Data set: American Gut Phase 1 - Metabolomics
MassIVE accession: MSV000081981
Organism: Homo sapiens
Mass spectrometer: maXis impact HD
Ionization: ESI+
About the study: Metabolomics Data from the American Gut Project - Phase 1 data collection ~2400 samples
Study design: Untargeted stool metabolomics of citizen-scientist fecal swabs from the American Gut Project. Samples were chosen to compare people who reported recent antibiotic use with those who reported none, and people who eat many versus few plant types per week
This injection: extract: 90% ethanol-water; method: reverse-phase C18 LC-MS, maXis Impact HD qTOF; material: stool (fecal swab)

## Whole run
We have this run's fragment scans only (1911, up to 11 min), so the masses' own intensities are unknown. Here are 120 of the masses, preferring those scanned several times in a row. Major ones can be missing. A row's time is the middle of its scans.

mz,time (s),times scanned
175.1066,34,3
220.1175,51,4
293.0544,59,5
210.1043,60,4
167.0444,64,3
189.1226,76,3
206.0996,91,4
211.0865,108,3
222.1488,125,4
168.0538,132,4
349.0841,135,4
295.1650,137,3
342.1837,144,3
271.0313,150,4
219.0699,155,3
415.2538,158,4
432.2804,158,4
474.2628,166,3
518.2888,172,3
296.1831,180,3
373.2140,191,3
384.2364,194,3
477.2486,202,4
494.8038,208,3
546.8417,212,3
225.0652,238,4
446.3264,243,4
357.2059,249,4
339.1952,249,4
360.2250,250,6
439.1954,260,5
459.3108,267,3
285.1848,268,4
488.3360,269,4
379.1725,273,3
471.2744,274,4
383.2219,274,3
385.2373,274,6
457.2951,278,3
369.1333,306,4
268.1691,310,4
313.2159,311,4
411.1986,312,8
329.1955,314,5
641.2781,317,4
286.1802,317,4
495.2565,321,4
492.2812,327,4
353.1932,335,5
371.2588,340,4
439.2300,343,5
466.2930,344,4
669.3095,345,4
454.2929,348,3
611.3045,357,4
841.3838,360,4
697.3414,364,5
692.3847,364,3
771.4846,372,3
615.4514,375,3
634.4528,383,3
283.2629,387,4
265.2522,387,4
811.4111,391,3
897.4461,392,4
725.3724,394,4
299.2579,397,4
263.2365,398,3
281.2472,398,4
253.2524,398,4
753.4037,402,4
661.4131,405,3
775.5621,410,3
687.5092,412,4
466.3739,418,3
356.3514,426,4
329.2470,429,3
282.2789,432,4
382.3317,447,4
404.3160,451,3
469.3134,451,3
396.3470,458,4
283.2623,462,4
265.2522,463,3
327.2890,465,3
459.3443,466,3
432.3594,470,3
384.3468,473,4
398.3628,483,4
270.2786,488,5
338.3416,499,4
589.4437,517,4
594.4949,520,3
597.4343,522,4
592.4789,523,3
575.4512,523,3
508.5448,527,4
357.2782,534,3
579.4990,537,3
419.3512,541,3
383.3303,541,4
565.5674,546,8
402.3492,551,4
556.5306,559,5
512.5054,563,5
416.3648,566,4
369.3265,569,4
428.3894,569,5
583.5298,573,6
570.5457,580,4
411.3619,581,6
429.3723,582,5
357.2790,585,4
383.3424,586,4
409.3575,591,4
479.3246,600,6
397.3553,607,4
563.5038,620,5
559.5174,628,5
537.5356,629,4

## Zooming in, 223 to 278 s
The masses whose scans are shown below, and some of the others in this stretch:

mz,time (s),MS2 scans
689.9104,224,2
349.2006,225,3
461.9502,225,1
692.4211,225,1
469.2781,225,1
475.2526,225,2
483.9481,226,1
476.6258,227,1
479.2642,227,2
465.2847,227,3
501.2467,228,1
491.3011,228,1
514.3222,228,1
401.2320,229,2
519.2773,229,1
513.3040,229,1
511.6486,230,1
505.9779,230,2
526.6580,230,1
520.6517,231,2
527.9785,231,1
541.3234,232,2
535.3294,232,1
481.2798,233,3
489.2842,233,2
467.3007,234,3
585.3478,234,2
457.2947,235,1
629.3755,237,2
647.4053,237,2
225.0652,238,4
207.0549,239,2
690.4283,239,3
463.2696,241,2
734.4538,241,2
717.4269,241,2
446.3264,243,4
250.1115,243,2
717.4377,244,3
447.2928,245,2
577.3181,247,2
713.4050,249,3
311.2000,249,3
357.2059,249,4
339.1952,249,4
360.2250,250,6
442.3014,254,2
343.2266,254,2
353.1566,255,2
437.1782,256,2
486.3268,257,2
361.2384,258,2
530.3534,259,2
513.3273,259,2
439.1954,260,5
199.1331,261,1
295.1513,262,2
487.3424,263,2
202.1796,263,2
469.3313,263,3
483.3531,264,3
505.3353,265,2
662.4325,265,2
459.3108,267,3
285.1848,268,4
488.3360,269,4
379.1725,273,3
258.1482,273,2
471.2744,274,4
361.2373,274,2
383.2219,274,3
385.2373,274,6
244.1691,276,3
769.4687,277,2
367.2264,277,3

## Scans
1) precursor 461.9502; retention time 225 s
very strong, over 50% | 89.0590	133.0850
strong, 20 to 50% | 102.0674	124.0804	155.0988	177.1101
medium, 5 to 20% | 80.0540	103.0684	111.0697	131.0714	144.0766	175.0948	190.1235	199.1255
By mass alone: 133.0850 C6H13O3+, 89.0590 C4H9O2+. Often a marker: 133.0850 (polyethylene glycol unit), 89.0590 (polyethylene glycol unit); isomers are possible.

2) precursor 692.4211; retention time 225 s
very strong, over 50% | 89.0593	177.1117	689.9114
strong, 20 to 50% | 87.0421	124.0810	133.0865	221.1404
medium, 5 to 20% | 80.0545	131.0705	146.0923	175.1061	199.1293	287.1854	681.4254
Best ion formula, uncertain: C34H62NO13+. A better scan would help confirm this.
Assigned peaks:
- m/z 287.1854 C18H25NO2+•
- m/z 221.1404 C13H19NO2+•
- m/z 177.1117 C8H17O4+
- m/z 89.0593 C4H9O2+

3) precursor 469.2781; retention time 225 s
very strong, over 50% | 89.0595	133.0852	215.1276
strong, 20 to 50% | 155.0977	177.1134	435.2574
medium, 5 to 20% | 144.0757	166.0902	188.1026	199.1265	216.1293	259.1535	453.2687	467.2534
Best ion formula, uncertain: C25H41O8+. A better scan would help confirm this.
Assigned peaks:
- m/z 259.1535 C13H23O5+
- m/z 215.1276 C11H19O4+
- m/z 133.0852 C6H13O3+
- m/z 89.0595 C4H9O2+

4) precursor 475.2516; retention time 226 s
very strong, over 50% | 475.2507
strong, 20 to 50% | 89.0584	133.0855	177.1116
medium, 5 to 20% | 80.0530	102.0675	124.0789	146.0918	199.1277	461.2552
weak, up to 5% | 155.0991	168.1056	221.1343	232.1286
Likely formula C21H40O10 ([M+Na]+, ion C21H40NaO10+). This ion alone may not settle the call.
Assigned peaks:
- m/z 475.2507 precursor
- m/z 177.1116 C8H17O4+
- m/z 133.0855 C6H13O3+
- m/z 89.0584 C4H9O2+

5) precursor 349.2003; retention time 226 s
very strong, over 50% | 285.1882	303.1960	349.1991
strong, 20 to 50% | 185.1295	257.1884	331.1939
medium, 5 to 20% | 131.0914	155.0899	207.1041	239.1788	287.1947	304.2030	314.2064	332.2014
Likely formula C20H28O5 ([M+H]+, ion C20H29O5+).

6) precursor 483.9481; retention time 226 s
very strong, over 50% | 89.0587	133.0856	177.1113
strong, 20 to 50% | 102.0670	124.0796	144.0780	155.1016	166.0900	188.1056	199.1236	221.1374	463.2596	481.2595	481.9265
By mass alone: 133.0856 C6H13O3+, 89.0587 C4H9O2+. Often a marker: 133.0856 (polyethylene glycol unit), 89.0587 (polyethylene glycol unit); isomers are possible.

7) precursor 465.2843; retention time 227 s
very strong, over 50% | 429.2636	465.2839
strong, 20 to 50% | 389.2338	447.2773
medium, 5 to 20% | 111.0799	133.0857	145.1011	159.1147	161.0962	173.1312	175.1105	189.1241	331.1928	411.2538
Best ion formula, uncertain: C26H41O7+.

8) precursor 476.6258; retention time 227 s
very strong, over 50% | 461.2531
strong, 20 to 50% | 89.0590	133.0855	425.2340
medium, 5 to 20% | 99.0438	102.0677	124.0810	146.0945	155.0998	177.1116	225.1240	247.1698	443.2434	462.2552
By mass alone: 133.0855 C6H13O3+, 99.0438 C5H7O2+, 89.0590 C4H9O2+. Often a marker: 133.0855 (polyethylene glycol unit), 89.0590 (polyethylene glycol unit); isomers are possible.

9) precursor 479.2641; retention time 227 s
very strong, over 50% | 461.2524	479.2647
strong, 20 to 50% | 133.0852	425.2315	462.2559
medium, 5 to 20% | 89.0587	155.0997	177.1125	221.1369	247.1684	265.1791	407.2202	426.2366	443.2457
Neutral losses: H2O to 461.2524, 3 H2O to 425.2315. By mass alone: 133.0852 C6H13O3+, 89.0587 C4H9O2+. Often a marker: 133.0852 (polyethylene glycol unit), 89.0587 (polyethylene glycol unit); isomers are possible.

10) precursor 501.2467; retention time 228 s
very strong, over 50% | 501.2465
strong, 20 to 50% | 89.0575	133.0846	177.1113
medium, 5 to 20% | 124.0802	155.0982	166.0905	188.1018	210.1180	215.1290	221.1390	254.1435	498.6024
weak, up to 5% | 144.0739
Unassigned.

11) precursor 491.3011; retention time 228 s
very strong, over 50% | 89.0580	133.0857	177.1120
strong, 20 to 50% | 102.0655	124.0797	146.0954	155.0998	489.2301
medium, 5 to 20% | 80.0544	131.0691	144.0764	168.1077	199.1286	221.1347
Best ion formula, uncertain: C28H43O7+. This ion alone may not settle the call. Much of the strong signal is not assigned to this ion.

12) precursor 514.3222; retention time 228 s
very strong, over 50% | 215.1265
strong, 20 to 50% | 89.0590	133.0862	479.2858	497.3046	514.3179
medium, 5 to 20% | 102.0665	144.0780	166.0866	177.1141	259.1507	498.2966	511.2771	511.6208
Likely formula C23H44O11 ([M+NH4]+, ion C23H48NO11+). A better scan would help confirm this.
Assigned peaks:
- m/z 514.3179 precursor
- m/z 215.1265 C11H19O4+
- m/z 177.1141 C11H15NO+•
- m/z 89.0590 C4H9O2+
Ranked candidates for C23H44O11 [M+NH4]+:
- O=C(O)CCCCCCCC(=O)OCCOCCOCCOCCOCCOCCOCCO (in silico): 16%
- something else: 84%

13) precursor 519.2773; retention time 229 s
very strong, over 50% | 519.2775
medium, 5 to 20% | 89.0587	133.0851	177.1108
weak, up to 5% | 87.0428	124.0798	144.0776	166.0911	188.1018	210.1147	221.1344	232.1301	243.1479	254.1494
Elutes with scan 12, and the two masses fit one molecule, C23H44O11, as [M+NH4]+ there and [M+Na]+ here. Going by this scan only: Best ion formula, uncertain: C25H43O11+. A better scan would help confirm this.
Assigned peaks:
- m/z 519.2775 precursor
- m/z 254.1494 C14H22O4+•
- m/z 177.1108 C8H17O4+
- m/z 133.0851 C6H13O3+
- m/z 89.0587 C4H9O2+
- m/z 87.0428 C4H7O2+
Ranked candidates for C25H42O11 [M+H]+:
- O=Cc1ccc(OCCOCCOCCOCCOCCOCCOCCOCCOCCO)cc1: 17%
- something else: 83%

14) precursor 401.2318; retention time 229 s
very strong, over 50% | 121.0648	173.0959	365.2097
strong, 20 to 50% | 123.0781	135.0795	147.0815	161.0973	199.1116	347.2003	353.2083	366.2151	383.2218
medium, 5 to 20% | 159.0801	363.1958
Likely formula C24H32O5 ([M+H]+, ion C24H33O5+). A better scan would help confirm this.
Assigned peaks:
- m/z 365.2097 C24H29O3+
- m/z 353.2083 C23H29O3+
- m/z 173.0959 C12H13O+
- m/z 159.0801 C11H11O+
- m/z 135.0795 C9H11O+
- m/z 121.0648 C8H9O+
Ranked candidates for C24H32O5 [M+H]+:
- C=C(COC(C)=O)C1(O)CCC2C3CCC4=CC(=O)C=CC4(C)C3C(O)CC21C: 10%
- CC(=O)OC1(C(C)=O)CCC2C3CC(C)C4=CC(=O)C=CC4(C)C3C(O)CC21C: 7%
- CC(=O)OCC(=O)C1CCC2(C)C3CCC4=CC(=O)C=CC4(C)C3C(O)CC12C: 5%
- something else: 78%

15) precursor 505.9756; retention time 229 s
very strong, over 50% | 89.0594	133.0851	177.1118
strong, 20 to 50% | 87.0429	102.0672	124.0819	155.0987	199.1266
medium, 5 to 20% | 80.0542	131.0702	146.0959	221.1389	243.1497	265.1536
By mass alone: 146.0959 C10H12N+, 133.0851 C6H13O3+, 131.0702 C6H11O3+, 89.0594 C4H9O2+, 87.0429 C4H7O2+. Often a marker: 133.0851 (polyethylene glycol unit), 89.0594 (polyethylene glycol unit); isomers are possible.

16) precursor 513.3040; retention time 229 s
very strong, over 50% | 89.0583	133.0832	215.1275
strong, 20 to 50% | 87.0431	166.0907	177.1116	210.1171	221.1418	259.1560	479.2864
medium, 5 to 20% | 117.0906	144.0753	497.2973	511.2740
By mass alone: 144.0753 C5H10N3O2+, 117.0906 C6H13O2+, 87.0431 C4H7O2+.

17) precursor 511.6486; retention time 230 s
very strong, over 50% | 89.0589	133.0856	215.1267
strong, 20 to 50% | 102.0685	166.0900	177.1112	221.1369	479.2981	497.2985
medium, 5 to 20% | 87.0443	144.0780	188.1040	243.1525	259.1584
By mass alone: 133.0856 C6H13O3+, 89.0589 C4H9O2+, 87.0443 C4H7O2+. Often a marker: 133.0856 (polyethylene glycol unit), 89.0589 (polyethylene glycol unit); isomers are possible.

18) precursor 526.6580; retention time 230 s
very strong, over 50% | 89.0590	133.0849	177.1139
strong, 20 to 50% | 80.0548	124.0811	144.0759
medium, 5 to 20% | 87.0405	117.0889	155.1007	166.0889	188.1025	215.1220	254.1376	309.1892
By mass alone: 144.0759 C5H10N3O2+, 89.0590 C4H9O2+. Often a marker: 89.0590 (polyethylene glycol unit); isomers are possible.

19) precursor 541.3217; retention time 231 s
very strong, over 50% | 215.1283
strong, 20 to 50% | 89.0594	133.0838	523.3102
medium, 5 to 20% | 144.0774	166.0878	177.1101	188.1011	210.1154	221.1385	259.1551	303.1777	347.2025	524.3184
Ion formula C25H49O12+; adduct and structure open. A better scan would help confirm this.

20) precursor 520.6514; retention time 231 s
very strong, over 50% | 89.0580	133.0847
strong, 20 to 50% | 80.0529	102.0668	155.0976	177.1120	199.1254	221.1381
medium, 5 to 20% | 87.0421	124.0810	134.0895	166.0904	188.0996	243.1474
Unassigned.

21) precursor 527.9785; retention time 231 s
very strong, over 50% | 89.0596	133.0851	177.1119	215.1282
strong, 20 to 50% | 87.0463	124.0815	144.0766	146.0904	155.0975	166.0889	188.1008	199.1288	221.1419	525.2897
By mass alone: 133.0851 C6H13O3+, 89.0596 C4H9O2+. Often a marker: 133.0851 (polyethylene glycol unit), 89.0596 (polyethylene glycol unit); isomers are possible.

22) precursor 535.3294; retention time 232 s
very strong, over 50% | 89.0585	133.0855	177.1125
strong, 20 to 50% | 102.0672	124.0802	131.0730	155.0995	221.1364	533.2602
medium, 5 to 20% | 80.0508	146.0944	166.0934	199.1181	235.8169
By mass alone: 133.0855 C6H13O3+, 89.0585 C4H9O2+. Often a marker: 133.0855 (polyethylene glycol unit), 89.0585 (polyethylene glycol unit); isomers are possible.

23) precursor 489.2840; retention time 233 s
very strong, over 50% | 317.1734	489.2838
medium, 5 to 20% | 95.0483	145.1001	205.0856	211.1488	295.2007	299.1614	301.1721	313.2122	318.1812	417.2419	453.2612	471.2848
Ion formula C28H41O7+; adduct and structure open.
Assigned peaks:
- m/z 453.2612 C28H37O5+
- m/z 417.2419 C28H33O3+
- m/z 318.1812 C19H26O4+•
- m/z 317.1734 C19H25O4+
- m/z 299.1614 C19H23O3+
- m/z 205.0856 C12H13O3+
- m/z 145.1001 C11H13+
- m/z 95.0483 C6H7O+

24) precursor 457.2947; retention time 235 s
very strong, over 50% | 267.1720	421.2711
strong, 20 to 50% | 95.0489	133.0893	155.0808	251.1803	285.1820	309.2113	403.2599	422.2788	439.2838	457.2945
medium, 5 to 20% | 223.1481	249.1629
Ion formula C28H41O5+; adduct and structure open.
Assigned peaks:
- m/z 457.2945 precursor
- m/z 439.2838 C28H39O4+
- m/z 422.2788 C28H38O3+•
- m/z 421.2711 C28H37O3+
- m/z 403.2599 C28H35O2+
- m/z 285.1820 C19H25O2+
- m/z 267.1720 C19H23O+
- m/z 249.1629 C19H21+
- m/z 95.0489 C6H7O+

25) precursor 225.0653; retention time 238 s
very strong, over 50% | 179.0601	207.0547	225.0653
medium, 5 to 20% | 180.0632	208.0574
Ion formula C13H9N2O2+; adduct and structure open.
Assigned peaks:
- m/z 225.0653 precursor
- m/z 207.0547 C13H7N2O+
- m/z 179.0601 C12H7N2+

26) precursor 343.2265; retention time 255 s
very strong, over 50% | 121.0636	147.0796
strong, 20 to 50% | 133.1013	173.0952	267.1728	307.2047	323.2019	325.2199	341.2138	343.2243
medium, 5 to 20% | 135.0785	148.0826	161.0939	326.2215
Ion formula C22H31O3+; adduct and structure open.
Assigned peaks:
- m/z 343.2243 precursor
- m/z 307.2047 C22H27O+
- m/z 267.1728 C19H23O+
- m/z 173.0952 C12H13O+
- m/z 147.0796 C10H11O+
- m/z 133.1013 C10H13+
- m/z 121.0636 C8H9O+
Ranked candidates for C22H30O3 [M+H]+:
- Endrisone, CC(=O)C1CCC2C3CC(C)C4=CC(=O)C=CC4(C)C3C(O)CC12C: 25%
- CC(C=O)C1CCC2C3C(O)CC4=CC(=O)C=CC4(C)C3CCC12C: 22%
- CC(C=O)C1CCC2C3CCC4=CC(=O)C=CC4(C)C3CC(O)C12C: 15%
- something else: 38%

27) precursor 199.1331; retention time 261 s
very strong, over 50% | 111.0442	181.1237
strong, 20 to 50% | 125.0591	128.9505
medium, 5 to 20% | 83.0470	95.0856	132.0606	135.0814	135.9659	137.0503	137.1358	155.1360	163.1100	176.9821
Best ion formula, uncertain: C11H19O3+.

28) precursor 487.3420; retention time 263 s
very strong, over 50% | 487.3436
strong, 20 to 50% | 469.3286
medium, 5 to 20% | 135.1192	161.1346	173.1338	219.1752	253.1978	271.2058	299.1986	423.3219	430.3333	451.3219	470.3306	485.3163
Neutral losses: H2O to 469.3286.

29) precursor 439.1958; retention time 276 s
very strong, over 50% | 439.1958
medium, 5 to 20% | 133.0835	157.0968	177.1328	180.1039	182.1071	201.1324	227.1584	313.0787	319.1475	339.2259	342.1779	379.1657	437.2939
Unknown.

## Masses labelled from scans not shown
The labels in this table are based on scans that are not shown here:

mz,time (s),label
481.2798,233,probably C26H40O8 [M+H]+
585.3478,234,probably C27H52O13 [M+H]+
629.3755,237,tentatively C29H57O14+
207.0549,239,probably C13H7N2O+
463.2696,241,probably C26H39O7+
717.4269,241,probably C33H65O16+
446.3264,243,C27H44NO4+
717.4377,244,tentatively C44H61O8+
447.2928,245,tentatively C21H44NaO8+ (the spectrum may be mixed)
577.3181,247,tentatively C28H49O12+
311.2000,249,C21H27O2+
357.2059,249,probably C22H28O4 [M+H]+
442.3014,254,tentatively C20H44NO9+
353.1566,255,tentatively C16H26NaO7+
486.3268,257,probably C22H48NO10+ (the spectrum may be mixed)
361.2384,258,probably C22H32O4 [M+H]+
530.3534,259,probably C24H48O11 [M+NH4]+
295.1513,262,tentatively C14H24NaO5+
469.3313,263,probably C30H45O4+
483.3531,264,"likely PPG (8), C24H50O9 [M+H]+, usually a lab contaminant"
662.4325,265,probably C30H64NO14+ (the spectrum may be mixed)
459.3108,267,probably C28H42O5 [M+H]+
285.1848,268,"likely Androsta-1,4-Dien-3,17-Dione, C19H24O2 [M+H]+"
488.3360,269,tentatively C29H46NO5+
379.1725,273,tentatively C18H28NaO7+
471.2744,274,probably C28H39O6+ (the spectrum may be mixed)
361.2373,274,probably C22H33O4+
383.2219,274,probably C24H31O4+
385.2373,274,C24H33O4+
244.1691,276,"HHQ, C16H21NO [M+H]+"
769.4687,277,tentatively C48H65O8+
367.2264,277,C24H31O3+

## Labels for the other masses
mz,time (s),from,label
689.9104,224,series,"likely an ethoxylated polymer, in a series 44.026 Da apart in neutral mass"
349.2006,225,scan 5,probably C20H28O5 [M+H]+
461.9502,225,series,"likely an ethoxylated polymer, in a series 44.026 Da apart in neutral mass"
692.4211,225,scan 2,"tentatively C34H62NO13+, in a PEG-type series, so probably a contaminant"
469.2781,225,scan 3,tentatively C25H41O8+
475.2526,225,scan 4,probably C21H40O10 [M+Na]+
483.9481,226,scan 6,no label
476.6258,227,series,"likely an ethoxylated polymer, in a series 44.026 Da apart in neutral mass"
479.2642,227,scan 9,no label
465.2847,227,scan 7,tentatively C26H41O7+
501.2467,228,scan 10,no label
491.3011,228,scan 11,"tentatively C28H43O7+ (the spectrum may be mixed), in a PEG-type series, so probably a contaminant"
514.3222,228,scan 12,probably C23H44O11 [M+NH4]+
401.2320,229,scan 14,probably C24H32O5 [M+H]+
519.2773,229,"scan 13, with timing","tentatively C25H43O11+, though it may just be [M+Na]+ of the molecule that gives 514.3222 (C23H44O11)"
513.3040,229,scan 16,no label
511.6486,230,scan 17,no label
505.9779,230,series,"likely an ethoxylated polymer, in a series 44.026 Da apart in neutral mass"
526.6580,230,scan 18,no label
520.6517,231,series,"likely an ethoxylated polymer, in a series 44.026 Da apart in neutral mass"
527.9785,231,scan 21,no label
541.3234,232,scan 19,probably C25H49O12+
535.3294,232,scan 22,no label
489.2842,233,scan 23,C28H41O7+
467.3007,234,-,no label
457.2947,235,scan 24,C28H41O5+
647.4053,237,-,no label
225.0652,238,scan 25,C13H9N2O2+
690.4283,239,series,"likely an ethoxylated polymer, in a series 44.026 Da apart in neutral mass"
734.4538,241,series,"likely an ethoxylated polymer, in a series 44.026 Da apart in neutral mass"
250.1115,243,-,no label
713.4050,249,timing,probably [2M+H]+ of the molecule that gives 357.2059 (C22H28O4)
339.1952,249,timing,probably [M+H-H2O]+ of the molecule that gives 357.2059 (C22H28O4)
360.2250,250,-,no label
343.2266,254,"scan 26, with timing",probably [M+H-H2O]+ of the molecule that gives 361.2384 (C22H32O4)
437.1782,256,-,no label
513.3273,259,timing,probably [M+H]+ of the molecule that gives 530.3534 (C24H48O11)
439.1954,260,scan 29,no label
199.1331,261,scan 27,tentatively C11H19O3+
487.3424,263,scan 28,no label
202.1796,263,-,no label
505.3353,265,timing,"probably [M+Na]+ of the molecule that gives 483.3531 (likely PPG (8)), usually a lab contaminant"
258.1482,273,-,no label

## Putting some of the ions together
- At 249 s, 3 masses probably come from one molecule, C22H28O4: 357.2059 [M+H]+, 339.1952 [M+H-H2O]+ and 713.4050 [2M+H]+.
- At 258 s, 2 masses probably come from one molecule, C22H32O4: 361.2384 [M+H]+ and 343.2266 [M+H-H2O]+.
- At 259 s, 2 masses probably come from one molecule, C24H48O11: 530.3534 [M+NH4]+ and 513.3273 [M+H]+.
- At 264 s, 2 masses probably come from one molecule, likely PPG (8) (C24H50O9), usually a lab contaminant: 483.3531 [M+H]+ and 505.3353 [M+Na]+.